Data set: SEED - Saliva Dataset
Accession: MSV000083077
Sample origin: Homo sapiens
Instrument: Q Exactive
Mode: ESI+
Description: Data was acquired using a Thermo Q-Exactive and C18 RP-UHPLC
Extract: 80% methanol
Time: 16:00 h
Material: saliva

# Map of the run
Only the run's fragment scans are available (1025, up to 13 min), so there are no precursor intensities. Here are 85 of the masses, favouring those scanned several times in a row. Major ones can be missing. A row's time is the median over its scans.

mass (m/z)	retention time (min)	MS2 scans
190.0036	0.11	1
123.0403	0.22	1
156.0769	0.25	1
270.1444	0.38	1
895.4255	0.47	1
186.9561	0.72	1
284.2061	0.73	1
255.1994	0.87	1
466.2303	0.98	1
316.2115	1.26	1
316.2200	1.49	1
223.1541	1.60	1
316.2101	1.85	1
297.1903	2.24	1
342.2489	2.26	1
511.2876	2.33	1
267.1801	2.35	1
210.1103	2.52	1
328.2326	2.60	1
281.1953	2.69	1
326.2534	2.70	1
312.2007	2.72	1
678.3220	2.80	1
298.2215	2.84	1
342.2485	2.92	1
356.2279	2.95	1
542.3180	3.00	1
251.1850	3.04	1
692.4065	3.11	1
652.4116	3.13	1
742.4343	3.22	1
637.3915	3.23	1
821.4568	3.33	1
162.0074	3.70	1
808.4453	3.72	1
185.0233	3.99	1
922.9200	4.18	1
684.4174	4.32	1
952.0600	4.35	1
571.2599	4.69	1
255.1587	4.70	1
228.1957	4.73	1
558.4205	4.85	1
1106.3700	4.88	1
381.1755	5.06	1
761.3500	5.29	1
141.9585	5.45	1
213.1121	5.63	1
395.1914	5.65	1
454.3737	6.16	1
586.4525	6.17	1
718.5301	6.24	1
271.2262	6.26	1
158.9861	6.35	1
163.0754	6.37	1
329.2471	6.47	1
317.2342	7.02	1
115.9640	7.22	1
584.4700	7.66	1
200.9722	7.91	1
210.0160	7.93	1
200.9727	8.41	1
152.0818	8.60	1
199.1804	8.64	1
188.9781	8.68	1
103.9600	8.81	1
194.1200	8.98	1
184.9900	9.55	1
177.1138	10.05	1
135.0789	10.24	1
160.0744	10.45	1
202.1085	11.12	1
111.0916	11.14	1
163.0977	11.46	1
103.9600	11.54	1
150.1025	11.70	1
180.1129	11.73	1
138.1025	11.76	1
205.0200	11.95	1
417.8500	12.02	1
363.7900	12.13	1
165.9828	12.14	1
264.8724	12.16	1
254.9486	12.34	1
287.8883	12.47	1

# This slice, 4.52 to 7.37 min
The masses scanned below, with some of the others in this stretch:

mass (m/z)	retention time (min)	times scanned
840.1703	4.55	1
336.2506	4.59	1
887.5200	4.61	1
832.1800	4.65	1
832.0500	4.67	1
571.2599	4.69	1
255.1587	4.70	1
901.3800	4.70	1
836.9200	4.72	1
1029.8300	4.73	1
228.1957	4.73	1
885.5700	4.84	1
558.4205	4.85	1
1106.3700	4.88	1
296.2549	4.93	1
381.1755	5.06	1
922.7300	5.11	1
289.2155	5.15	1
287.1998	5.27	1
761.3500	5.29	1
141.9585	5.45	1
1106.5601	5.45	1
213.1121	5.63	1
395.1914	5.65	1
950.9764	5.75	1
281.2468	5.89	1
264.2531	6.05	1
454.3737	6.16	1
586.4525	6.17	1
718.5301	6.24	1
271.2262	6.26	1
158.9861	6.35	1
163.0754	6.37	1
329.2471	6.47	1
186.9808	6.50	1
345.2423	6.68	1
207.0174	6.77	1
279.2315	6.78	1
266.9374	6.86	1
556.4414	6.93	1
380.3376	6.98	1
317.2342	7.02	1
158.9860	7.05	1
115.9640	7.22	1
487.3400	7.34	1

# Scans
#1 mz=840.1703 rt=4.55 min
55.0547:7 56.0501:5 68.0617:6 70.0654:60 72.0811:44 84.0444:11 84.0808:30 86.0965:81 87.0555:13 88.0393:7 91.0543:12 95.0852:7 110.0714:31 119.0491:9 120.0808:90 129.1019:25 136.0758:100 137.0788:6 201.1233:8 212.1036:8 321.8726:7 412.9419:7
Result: Fragments with one fitting formula: 136.0758 C8H10NO+, 120.0808 C8H10N+, 86.0965 C5H12N+, 72.0811 C4H10N+, 70.0654 C4H8N+. Commonly read as 136.0758 (tyrosine immonium), 120.0808 (phenylalanine immonium), 86.0965 (leucine or isoleucine immonium), though other structures fit. No formula scored well. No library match.

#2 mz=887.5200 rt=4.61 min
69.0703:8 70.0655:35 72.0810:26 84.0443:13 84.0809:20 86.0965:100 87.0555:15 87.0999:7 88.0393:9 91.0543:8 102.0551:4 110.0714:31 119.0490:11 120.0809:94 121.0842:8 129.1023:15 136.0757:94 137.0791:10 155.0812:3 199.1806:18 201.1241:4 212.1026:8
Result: Fragments with one fitting formula: 136.0757 C8H10NO+, 120.0809 C8H10N+, 110.0714 C5H8N3+, 86.0965 C5H12N+, 70.0655 C4H8N+. Commonly read as 136.0757 (tyrosine immonium), 120.0809 (phenylalanine immonium), 110.0714 (histidine immonium), though other structures fit. No formula scored well. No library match.

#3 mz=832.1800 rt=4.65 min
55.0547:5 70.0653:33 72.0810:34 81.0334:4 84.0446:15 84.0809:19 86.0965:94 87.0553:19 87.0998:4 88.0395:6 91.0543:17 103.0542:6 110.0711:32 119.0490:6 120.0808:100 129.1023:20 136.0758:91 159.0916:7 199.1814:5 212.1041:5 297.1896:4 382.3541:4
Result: Fragments with one fitting formula: 136.0758 C8H10NO+, 120.0808 C8H10N+, 86.0965 C5H12N+, 72.0810 C4H10N+, 70.0653 C4H8N+. Commonly read as 136.0758 (tyrosine immonium), 120.0808 (phenylalanine immonium), 86.0965 (leucine or isoleucine immonium), though other structures fit. No formula scored well. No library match.

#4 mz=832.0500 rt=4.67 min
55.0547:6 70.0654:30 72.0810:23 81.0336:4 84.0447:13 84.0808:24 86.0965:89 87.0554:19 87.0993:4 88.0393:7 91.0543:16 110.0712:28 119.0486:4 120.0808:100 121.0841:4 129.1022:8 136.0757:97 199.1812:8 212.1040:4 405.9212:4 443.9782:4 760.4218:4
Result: Fragments with one fitting formula: 136.0757 C8H10NO+, 120.0808 C8H10N+, 110.0712 C5H8N3+, 86.0965 C5H12N+, 70.0654 C4H8N+. Commonly read as 136.0757 (tyrosine immonium), 120.0808 (phenylalanine immonium), 110.0712 (histidine immonium), though other structures fit. No formula scored well. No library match.

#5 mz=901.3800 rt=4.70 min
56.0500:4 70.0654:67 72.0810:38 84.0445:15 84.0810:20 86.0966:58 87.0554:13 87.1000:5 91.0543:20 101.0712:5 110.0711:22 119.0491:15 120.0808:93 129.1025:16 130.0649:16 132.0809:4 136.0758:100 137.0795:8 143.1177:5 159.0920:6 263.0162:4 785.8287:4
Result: Fragments with one fitting formula: 136.0758 C8H10NO+, 120.0808 C8H10N+, 86.0966 C5H12N+, 72.0810 C4H10N+, 70.0654 C4H8N+. Commonly read as 136.0758 (tyrosine immonium), 120.0808 (phenylalanine immonium), 86.0966 (leucine or isoleucine immonium), though other structures fit. No formula scored well. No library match.

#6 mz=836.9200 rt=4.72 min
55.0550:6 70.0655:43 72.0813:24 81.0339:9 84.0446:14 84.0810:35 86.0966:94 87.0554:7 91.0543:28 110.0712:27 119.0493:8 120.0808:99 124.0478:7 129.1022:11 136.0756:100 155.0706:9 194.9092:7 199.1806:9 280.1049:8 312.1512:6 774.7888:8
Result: Fragments with one fitting formula: 136.0756 C8H10NO+, 120.0808 C8H10N+, 86.0966 C5H12N+, 84.0810 C5H10N+, 70.0655 C4H8N+. Commonly read as 136.0756 (tyrosine immonium), 120.0808 (phenylalanine immonium), 86.0966 (leucine or isoleucine immonium), though other structures fit. No formula scored well. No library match.

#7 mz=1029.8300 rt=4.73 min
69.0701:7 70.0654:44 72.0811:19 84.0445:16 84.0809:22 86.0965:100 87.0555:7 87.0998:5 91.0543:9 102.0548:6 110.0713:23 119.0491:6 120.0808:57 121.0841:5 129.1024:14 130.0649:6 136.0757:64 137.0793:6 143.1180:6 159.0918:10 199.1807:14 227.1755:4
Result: Fragments with one fitting formula: 136.0757 C8H10NO+, 120.0808 C8H10N+, 110.0713 C5H8N3+, 86.0965 C5H12N+, 70.0654 C4H8N+. Commonly read as 136.0757 (tyrosine immonium), 120.0808 (phenylalanine immonium), 110.0713 (histidine immonium), though other structures fit. No formula scored well. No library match.

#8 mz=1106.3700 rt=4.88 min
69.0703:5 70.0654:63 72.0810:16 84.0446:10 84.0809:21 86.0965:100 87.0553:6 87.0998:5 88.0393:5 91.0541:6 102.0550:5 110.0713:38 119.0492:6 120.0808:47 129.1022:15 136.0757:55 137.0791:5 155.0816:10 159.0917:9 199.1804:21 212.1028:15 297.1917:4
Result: Fragments with one fitting formula: 136.0757 C8H10NO+, 120.0808 C8H10N+, 110.0713 C5H8N3+, 86.0965 C5H12N+, 70.0654 C4H8N+. Commonly read as 136.0757 (tyrosine immonium), 120.0808 (phenylalanine immonium), 110.0713 (histidine immonium), though other structures fit. No formula scored well. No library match.

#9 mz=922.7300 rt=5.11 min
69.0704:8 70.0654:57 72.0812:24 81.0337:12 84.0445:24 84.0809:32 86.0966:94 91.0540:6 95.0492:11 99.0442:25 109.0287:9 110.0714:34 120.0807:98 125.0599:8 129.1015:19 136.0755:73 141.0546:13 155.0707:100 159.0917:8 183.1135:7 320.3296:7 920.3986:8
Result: Fragments with one fitting formula: 155.0707 C8H11O3+, 120.0807 C8H10N+, 110.0714 C5H8N3+, 86.0966 C5H12N+, 70.0654 C4H8N+. Commonly read as 120.0807 (phenylalanine immonium), 110.0714 (histidine immonium), 86.0966 (leucine or isoleucine immonium), though other structures fit. No formula scored well. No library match.

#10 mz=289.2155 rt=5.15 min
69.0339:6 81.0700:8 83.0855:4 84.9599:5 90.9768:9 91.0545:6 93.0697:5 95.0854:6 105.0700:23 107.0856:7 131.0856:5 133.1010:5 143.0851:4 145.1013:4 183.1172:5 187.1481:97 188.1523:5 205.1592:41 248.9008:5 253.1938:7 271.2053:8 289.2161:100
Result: Peaks explained: 271.2053 C19H27O+, 253.1938 C19H25+, 205.1592 C14H21O+, 187.1481 C14H19+, 105.0700 C8H9+, 81.0700 C6H9+. Ion formula C19H29O2+; adduct and structure open.

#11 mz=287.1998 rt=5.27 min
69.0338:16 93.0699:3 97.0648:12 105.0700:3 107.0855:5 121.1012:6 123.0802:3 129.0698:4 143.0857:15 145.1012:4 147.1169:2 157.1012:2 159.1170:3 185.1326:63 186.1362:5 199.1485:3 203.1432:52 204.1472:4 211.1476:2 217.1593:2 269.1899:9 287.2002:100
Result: Assigned product ions: 203.1432 C14H19O+, 185.1326 C14H17+, 69.0338 C4H5O+. Tentative composition C19H27O2+.

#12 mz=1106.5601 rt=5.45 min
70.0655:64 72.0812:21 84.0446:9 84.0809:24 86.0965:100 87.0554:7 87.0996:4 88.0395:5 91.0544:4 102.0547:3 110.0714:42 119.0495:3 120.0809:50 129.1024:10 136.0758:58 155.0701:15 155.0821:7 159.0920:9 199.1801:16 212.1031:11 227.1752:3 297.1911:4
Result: Fragments with one fitting formula: 136.0758 C8H10NO+, 120.0809 C8H10N+, 110.0714 C5H8N3+, 86.0965 C5H12N+, 70.0655 C4H8N+. Commonly read as 136.0758 (tyrosine immonium), 120.0809 (phenylalanine immonium), 110.0714 (histidine immonium), though other structures fit. No formula scored well. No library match.

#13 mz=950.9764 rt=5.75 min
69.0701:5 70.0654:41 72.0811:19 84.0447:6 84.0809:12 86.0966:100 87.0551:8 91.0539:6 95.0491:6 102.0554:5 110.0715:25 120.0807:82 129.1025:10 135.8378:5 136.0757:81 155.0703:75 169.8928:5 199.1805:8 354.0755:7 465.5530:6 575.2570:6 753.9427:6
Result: Fragments with one fitting formula: 155.0703 C8H11O3+, 136.0757 C8H10NO+, 120.0807 C8H10N+, 86.0966 C5H12N+, 70.0654 C4H8N+. Commonly read as 136.0757 (tyrosine immonium), 120.0807 (phenylalanine immonium), 86.0966 (leucine or isoleucine immonium), though other structures fit. No formula scored well. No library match.

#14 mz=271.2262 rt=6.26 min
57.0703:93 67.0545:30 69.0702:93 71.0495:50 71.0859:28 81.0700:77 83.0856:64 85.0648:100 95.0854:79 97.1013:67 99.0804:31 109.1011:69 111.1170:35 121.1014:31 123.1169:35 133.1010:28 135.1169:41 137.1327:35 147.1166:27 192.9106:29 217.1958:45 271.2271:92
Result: Fragments: 109.1011 C8H13+, 95.0854 C7H11+, 85.0648 C5H9O+, 81.0700 C6H9+, 69.0702 C5H9+, 57.0703 C4H9+. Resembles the [M+H]+ spectrum of 12-Hydroxy lauric acid (O=C(O)CCCCCCCCCCCO, m/z 217.1798); the precursor differs by +C4H6. Likely C16H30O3, observed as [M+H]+. Treat the relationship as a lead only.

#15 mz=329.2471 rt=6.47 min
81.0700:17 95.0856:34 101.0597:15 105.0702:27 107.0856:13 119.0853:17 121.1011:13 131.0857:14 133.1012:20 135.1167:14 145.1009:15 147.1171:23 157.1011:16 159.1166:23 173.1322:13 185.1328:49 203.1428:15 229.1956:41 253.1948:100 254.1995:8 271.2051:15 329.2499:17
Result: Assigned ions: 253.1948 C19H25+, 229.1956 C17H25+, 185.1328 C14H17+. Ion formula C22H33O2+; adduct and structure open.
Structure candidates, most likely first:
C=C1CCC2C3CCC4=C(CCC5(C4)OCCCO5)C3CCC12C as [M+H]+, p=0.06
CC12CCC(O)CC1=CCC1C2CCC2(C)C1CCC21OCCCO1 as [M+H-H2O]+, p=0.04
CC1(C)OC2C(O1)C1CCCCC1(C)C1CCC3(C)C(=O)CCC3C21 as [M+H-H2O]+, p=0.04
not listed, p=0.86

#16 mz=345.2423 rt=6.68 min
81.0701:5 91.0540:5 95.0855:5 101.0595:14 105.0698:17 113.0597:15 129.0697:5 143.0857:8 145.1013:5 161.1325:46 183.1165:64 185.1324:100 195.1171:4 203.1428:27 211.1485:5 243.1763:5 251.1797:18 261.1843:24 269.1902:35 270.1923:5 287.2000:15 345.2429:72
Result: Fragment formulas: 269.1902 C19H25O+, 185.1324 C14H17+, 183.1165 C14H15+, 161.1325 C12H17+. Ion formula C22H33O3+; adduct and structure open.

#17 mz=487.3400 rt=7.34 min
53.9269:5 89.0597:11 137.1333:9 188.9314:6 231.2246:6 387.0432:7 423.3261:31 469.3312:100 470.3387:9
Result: Fragments: 469.3312 C30H45O4+, 423.3261 C29H43O2+, 137.1333 C10H17+. Ion C30H47O5+, likely [M+H]+ of C30H46O5; structure open.

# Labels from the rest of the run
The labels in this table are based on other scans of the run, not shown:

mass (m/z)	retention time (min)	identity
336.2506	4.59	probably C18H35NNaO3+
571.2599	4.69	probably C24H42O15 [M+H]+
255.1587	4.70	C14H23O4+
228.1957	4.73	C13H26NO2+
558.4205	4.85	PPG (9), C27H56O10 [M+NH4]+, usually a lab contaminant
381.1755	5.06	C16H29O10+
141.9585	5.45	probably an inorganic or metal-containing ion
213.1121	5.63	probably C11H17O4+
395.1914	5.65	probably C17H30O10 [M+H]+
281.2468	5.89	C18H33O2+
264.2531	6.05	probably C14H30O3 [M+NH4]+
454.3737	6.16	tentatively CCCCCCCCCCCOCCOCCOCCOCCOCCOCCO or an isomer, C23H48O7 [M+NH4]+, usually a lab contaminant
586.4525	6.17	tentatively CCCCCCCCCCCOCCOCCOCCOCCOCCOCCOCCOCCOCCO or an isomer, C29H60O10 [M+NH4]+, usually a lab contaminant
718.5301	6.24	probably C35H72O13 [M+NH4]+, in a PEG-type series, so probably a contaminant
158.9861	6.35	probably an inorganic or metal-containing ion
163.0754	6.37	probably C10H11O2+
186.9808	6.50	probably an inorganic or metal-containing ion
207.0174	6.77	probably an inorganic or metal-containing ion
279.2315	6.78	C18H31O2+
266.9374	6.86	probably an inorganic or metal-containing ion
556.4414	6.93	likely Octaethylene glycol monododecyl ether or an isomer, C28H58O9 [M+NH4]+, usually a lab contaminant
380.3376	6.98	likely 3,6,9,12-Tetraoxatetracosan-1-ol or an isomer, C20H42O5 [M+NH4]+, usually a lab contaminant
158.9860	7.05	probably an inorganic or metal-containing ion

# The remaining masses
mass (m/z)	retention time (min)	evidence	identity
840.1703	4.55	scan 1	unassigned
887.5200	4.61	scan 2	unassigned
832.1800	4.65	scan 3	unassigned
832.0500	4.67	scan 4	unassigned
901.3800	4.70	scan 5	unassigned
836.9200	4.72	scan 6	unassigned
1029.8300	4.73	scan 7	unassigned
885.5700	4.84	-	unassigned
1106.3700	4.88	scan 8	unassigned
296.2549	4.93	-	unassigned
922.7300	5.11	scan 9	unassigned
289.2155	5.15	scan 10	C19H29O2+
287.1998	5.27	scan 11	tentatively C19H27O2+
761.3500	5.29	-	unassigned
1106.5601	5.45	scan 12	unassigned
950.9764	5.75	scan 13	unassigned
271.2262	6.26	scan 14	probably C16H30O3 [M+H]+
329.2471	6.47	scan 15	C22H33O2+
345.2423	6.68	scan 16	C22H33O3+
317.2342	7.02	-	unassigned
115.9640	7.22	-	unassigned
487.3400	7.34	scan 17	probably C30H46O5 [M+H]+